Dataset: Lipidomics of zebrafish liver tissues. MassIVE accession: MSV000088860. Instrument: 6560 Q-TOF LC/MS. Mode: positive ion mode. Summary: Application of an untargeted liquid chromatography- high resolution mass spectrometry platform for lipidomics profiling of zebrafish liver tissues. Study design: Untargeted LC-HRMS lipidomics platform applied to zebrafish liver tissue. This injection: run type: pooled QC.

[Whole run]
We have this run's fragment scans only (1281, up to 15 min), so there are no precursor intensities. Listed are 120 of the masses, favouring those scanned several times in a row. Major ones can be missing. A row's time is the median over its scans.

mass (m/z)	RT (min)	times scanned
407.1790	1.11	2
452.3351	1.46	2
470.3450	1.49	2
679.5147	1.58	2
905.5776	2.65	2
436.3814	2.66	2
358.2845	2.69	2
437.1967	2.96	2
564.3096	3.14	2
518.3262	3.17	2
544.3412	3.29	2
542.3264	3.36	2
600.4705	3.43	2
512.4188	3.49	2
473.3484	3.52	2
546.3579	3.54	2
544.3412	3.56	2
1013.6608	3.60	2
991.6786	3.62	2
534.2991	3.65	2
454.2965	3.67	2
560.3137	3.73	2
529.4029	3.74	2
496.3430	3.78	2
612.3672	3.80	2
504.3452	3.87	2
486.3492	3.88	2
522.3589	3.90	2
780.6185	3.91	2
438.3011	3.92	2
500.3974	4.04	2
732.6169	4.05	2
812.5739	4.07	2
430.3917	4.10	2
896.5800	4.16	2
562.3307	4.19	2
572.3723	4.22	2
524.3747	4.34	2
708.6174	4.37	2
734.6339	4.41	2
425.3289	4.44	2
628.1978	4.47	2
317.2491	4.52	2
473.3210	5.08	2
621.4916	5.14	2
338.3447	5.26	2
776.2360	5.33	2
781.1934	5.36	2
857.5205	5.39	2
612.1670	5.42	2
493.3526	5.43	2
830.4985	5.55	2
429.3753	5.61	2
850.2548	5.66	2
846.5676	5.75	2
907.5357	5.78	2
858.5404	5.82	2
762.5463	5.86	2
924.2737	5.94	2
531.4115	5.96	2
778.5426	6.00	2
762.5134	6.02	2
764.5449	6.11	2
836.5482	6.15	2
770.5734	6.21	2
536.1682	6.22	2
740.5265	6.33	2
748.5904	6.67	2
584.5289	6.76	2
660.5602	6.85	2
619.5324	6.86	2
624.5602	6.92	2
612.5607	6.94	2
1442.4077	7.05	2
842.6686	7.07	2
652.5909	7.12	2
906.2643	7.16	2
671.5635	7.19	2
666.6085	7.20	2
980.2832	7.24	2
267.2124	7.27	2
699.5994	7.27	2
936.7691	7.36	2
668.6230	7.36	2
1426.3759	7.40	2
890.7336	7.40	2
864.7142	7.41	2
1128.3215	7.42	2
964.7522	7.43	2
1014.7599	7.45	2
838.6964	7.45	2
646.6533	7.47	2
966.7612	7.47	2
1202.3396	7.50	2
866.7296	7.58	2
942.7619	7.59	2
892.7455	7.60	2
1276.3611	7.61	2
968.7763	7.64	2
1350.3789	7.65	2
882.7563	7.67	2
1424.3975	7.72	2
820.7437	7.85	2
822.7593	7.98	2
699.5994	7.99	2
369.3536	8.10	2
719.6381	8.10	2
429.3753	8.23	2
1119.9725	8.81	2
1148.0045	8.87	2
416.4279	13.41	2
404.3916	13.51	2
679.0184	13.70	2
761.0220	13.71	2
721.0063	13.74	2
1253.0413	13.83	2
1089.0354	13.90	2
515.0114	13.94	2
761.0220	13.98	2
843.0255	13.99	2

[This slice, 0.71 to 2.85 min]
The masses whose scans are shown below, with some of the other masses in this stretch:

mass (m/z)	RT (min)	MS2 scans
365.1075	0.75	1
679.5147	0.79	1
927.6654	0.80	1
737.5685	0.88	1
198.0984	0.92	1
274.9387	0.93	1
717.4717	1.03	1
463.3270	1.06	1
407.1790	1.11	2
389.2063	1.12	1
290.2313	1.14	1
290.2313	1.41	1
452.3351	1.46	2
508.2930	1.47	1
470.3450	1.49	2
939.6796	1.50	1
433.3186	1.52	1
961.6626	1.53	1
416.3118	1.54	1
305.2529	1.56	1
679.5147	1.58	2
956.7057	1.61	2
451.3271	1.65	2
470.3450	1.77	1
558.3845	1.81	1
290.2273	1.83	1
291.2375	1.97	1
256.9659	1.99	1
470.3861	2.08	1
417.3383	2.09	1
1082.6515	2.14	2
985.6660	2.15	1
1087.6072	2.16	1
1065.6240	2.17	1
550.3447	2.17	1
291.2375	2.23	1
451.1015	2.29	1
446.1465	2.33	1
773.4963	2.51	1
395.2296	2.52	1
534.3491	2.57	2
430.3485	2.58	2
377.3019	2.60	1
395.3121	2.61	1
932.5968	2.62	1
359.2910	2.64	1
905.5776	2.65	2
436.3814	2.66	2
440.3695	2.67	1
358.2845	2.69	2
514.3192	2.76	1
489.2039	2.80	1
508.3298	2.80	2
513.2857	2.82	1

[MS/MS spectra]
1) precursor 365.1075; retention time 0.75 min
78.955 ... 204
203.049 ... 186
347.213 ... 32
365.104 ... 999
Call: Tentative composition C12H22NaO11+.

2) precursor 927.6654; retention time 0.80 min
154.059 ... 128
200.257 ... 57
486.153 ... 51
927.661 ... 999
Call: Tentative composition C48H88N8NaO8+. Another ion of the same compound would help confirm this. Confidence 0.53.
Peaks: 927.661: C48H88N8NaO8+ precursor; 154.059: C4H9N3NaO2+

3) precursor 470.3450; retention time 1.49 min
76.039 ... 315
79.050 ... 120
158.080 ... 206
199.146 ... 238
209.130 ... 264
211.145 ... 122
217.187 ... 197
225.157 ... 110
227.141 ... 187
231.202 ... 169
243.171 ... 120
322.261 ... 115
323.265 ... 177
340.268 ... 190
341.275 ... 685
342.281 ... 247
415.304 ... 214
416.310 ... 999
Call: Losses from the precursor: 3 H2O to 416.310. Low-mass fragments fit 76.039 C2H6NO2+.

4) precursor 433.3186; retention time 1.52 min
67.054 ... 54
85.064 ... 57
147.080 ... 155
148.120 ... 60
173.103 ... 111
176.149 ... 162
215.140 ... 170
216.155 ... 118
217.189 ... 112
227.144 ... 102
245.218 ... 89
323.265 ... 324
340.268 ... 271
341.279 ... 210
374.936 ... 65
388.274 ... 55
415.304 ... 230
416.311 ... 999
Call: Losses from the precursor: H2O to 415.304. Low-mass fragments fit 173.103 C6H13N4O2+, 67.054 C5H7+.

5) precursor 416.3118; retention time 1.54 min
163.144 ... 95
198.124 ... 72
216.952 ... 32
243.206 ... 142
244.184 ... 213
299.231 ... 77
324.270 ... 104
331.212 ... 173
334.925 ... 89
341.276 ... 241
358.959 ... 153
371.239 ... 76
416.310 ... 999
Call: Losses from the precursor: C2H5NO2 to 341.276. Low-mass fragments fit 163.144 C7H19N2O2+.

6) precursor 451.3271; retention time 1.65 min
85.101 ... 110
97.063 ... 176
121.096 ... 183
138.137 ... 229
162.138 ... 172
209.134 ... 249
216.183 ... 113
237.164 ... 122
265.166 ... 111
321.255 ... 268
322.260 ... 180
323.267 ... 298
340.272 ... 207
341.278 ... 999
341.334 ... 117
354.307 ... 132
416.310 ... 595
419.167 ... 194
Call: Low-mass fragments fit 85.101 C6H13+.

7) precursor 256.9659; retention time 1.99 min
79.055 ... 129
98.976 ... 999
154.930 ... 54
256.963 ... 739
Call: Likely inorganic or metal-containing ion. This scan alone may not settle the call. Confidence 0.78.

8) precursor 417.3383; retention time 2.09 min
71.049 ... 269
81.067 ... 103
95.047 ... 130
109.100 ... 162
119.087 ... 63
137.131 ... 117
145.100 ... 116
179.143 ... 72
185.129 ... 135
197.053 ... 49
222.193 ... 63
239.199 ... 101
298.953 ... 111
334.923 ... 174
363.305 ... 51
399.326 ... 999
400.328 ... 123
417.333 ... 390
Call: Tentative composition C27H45O3+. Confidence 0.87.
Peaks: 417.333: C27H45O3+ precursor; 399.326: C27H43O2+ (H2O lost); 239.199: C15H27O2+; 179.143: C12H19O+; 145.100: C11H13+; 109.100: C8H13+; 71.049: C4H7O+

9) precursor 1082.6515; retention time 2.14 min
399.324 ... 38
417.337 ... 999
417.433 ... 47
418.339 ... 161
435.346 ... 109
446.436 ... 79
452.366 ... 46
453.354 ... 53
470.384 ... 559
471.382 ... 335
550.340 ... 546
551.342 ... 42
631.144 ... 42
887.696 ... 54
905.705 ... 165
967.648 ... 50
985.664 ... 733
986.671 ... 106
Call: Likely 5b-Cyprinol sulfate, CC(CCCC(CO)COS(=O)(=O)O)C1CCC2C3C(O)CC4CC(O)CCC4(C)C3CC(O)C12C or a close isomer (C27H48O8S, [2M+NH4]+). Confidence 0.76. Likely class: Steroids and steroid derivatives. Another ion of the same compound would help confirm this.
Peaks: 986.671: C54H98O13S+•; 985.664: C54H97O13S+ (H3NO3S lost); 887.696: C51H99O9S+; 471.382: C31H51O3+; 453.354: C31H49S+; 446.436: C30H56NO+; 435.346: C27H47O4+; 417.337: C27H45O3+

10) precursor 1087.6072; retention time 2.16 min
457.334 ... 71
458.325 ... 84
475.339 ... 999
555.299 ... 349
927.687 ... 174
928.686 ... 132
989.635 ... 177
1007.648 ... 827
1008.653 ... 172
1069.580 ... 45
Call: Comes out with scan 9, and together they fit one molecule, C27H48O8S, as [2M+NH4]+ there and [2M+Na]+ here. Likely 5b-Cyprinol sulfate, CC(CCCC(CO)COS(=O)(=O)O)C1CCC2C3C(O)CC4CC(O)CCC4(C)C3CC(O)C12C or a close isomer (C27H48O8S, [2M+Na]+). Confidence 0.77. Likely class: Steroids and steroid derivatives. Another ion of the same compound would help confirm this.
Peaks: 1007.648: C54H96NaO13S+ (SO3 lost); 989.635: C54H94NaO12S+ (H2O4S lost); 928.686: C52H96O13+•; 457.334: C26H49O4S+

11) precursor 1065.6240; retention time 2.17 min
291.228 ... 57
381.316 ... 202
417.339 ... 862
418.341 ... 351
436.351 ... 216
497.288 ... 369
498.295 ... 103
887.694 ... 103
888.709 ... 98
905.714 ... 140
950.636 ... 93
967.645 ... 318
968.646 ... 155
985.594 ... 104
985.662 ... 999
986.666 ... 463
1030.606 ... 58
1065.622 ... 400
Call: Appears at about the same time as scan 9, and the two masses fit one molecule, C27H48O8S, as [2M+NH4]+ there and [2M+H]+ here. So this ion is probably C54H97O16S2+.
Peaks: 1065.622: C54H97O16S2+ precursor; 985.662: C54H97O13S+ (SO3 lost); 985.594: C49H93O15S2+ (C5H4O lost); 417.339: C24H49O3S+; 381.316: C24H45OS+

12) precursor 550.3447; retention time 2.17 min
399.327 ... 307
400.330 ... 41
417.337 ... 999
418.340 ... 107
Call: Comes out with scan 9, and together they fit one molecule, C27H48O8S, as [2M+NH4]+ there and [M+NH4]+ here. Likely 5b-Cyprinol sulfate, CC(CCCC(CO)COS(=O)(=O)O)C1CCC2C3C(O)CC4CC(O)CCC4(C)C3CC(O)C12C or a close isomer (C27H48O8S, [M+NH4]+). Confidence 0.85. Likely class: Steroids and steroid derivatives.
Peaks: 417.337: C24H49O3S+; 399.327: C24H47O2S+
Chance of each structure for C27H48O8S [M+NH4]+: 5b-Cyprinol sulfate, CC(CCCC(CO)COS(=O)(=O)O)C1CCC2C3C(O)CC4CC(O)CCC4(C)C3CC(O)C12C (38%); CC(C)C(O)CCC(C)C1CC(OS(=O)(=O)O)C2C3CC(O)C4(O)CC(O)CCC4(C)C3CCC12C (5%); other (57%)

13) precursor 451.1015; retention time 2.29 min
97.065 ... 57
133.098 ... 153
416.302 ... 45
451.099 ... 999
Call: Tentative composition C22H20NaO9+. Another ion of the same compound would help confirm this.

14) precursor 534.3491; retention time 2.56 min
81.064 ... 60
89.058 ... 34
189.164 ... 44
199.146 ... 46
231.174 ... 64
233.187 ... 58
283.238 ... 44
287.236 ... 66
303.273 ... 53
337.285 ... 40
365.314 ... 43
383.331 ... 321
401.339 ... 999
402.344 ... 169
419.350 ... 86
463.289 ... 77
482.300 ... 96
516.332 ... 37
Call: Tentative composition C27H52NO7S+. Some main peaks are unassigned, so the spectrum may be mixed.

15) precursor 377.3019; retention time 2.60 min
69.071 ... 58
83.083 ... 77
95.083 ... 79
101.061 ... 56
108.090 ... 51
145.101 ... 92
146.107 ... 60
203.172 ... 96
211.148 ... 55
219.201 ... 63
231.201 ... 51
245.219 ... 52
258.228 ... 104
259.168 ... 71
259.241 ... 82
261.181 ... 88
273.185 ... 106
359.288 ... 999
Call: Losses from the precursor: H2O to 359.288. Low-mass fragments fit 145.101 C11H13+.

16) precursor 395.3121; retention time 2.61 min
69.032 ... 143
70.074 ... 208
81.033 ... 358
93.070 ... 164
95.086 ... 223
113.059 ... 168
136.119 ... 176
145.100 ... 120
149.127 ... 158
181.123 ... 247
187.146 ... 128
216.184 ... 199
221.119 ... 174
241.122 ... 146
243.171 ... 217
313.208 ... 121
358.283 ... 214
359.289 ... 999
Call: Low-mass fragments fit 113.059 C6H9O2+, 93.070 C7H9+, 81.033 C5H5O+.

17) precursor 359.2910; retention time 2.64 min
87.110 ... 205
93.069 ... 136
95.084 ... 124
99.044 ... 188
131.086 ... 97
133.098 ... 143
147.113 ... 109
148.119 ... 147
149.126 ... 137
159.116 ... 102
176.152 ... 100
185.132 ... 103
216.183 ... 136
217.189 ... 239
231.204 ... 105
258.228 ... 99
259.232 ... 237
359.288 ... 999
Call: Low-mass fragments fit 147.113 C6H15N2O2+, 131.086 C10H11+, 99.044 C5H7O2+.

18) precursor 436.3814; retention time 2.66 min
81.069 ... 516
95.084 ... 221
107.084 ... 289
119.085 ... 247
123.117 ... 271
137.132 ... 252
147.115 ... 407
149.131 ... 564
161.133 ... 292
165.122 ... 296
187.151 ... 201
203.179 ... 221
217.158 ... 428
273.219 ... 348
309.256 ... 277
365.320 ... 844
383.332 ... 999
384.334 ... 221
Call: Ion C27H50NO3+, likely [M+NH4]+ of C27H46O3; structure open.

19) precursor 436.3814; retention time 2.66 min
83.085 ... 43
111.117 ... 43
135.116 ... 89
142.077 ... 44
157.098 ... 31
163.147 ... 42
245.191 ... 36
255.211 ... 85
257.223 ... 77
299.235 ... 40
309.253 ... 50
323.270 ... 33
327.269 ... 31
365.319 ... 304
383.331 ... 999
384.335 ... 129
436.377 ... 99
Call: Composition C27H50NO3+; not identified further. Confidence 1.00.
Peaks: 436.377: C27H50NO3+ precursor; 383.331: C27H43O+ (2 H2O + NH3 lost); 365.319: C27H41+; 163.147: C12H19+; 135.116: C10H15+; 111.117: C8H15+; 83.085: C6H11+

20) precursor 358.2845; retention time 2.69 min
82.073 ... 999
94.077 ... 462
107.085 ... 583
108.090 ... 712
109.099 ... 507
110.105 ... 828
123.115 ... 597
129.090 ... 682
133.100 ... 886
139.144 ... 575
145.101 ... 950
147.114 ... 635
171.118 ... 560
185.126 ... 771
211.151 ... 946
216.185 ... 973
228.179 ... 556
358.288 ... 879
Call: Low-mass fragments fit 145.101 C11H13+.

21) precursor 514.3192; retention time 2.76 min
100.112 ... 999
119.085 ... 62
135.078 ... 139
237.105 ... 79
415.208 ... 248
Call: Tentative composition C30H44NO6+. This scan alone may not settle the call. Confidence 0.79.
Peaks: 119.085: C9H11+; 100.112: C6H14N+

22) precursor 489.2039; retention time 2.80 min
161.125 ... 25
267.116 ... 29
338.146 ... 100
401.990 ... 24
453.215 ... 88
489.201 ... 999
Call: Tentative composition C25H35ClNaO6+. Another ion of the same compound would help confirm this.

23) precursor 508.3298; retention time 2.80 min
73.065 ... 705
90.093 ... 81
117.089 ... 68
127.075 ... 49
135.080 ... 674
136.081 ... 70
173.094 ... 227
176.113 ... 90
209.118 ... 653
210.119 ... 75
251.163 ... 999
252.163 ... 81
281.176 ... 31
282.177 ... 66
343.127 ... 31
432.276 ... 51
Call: Ion C28H46NO7+, likely [M+NH4]+ of C28H42O7; structure open. Confidence 0.97.
Peaks: 251.163: C15H23O3+; 209.118: C12H17O3+; 135.080: C9H11O+; 127.075: C7H11O2+; 73.065: C4H9O+
Chance of each structure for C28H42O7 [M+NH4]+: COCC(C)OCC(O)COc1ccc(C(C)(C)c2ccc(OCC(O)COC(C)C)cc2)cc1 (in silico) (16%); other (84%)

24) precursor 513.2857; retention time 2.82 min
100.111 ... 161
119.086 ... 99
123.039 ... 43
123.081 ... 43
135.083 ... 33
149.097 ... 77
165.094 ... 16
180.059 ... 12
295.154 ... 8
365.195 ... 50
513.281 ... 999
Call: Composition C28H42NaO7+; not identified further. Another ion of the same compound would help confirm this.

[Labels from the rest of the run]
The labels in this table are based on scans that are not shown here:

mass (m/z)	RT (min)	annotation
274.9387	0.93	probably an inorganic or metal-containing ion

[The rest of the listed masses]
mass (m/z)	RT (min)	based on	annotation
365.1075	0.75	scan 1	tentatively C12H22NaO11+
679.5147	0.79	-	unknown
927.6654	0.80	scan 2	tentatively C48H88N8NaO8+
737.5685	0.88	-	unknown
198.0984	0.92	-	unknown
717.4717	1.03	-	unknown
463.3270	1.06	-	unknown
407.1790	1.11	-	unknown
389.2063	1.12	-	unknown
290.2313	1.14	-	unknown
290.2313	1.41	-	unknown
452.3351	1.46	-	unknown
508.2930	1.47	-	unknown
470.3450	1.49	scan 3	unknown
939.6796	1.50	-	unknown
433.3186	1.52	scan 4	unknown
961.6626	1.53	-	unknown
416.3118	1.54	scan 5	unknown
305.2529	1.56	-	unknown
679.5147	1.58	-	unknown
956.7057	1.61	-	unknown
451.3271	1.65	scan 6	unknown
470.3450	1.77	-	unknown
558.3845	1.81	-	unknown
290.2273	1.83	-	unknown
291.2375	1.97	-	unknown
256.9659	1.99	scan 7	probably an inorganic or metal-containing ion
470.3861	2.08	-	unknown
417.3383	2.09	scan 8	tentatively C27H45O3+
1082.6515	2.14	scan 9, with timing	probably [2M+NH4]+ of the molecule that gives 550.3447 (likely 5b-Cyprinol sulfate or an isomer)
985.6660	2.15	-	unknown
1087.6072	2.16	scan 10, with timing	probably [2M+Na]+ of the molecule that gives 550.3447 (likely 5b-Cyprinol sulfate or an isomer)
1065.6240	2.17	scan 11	tentatively C54H97O16S2+
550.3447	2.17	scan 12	likely 5b-Cyprinol sulfate or an isomer, C27H48O8S [M+NH4]+
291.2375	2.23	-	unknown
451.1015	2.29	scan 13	tentatively C22H20NaO9+
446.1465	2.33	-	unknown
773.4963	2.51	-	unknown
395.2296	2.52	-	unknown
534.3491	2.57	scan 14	tentatively C27H52NO7S+ (the spectrum may be mixed)
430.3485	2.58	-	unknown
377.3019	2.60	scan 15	unknown
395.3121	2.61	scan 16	unknown
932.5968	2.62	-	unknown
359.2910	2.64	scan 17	unknown
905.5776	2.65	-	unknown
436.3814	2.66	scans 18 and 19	probably C27H46O3 [M+NH4]+
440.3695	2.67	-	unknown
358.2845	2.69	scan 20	unknown
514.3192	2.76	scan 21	tentatively C30H44NO6+
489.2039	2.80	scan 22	tentatively C25H35ClNaO6+
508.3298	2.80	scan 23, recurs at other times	probably C28H42O7 [M+NH4]+ (perhaps background, or a peak's tail)
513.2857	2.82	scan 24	probably C28H42NaO7+

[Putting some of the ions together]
- At 2.17 min, 3 masses probably come from one molecule, likely 5b-Cyprinol sulfate or an isomer (C27H48O8S): 550.3447 [M+NH4]+, 1087.6072 [2M+Na]+ and 1082.6515 [2M+NH4]+.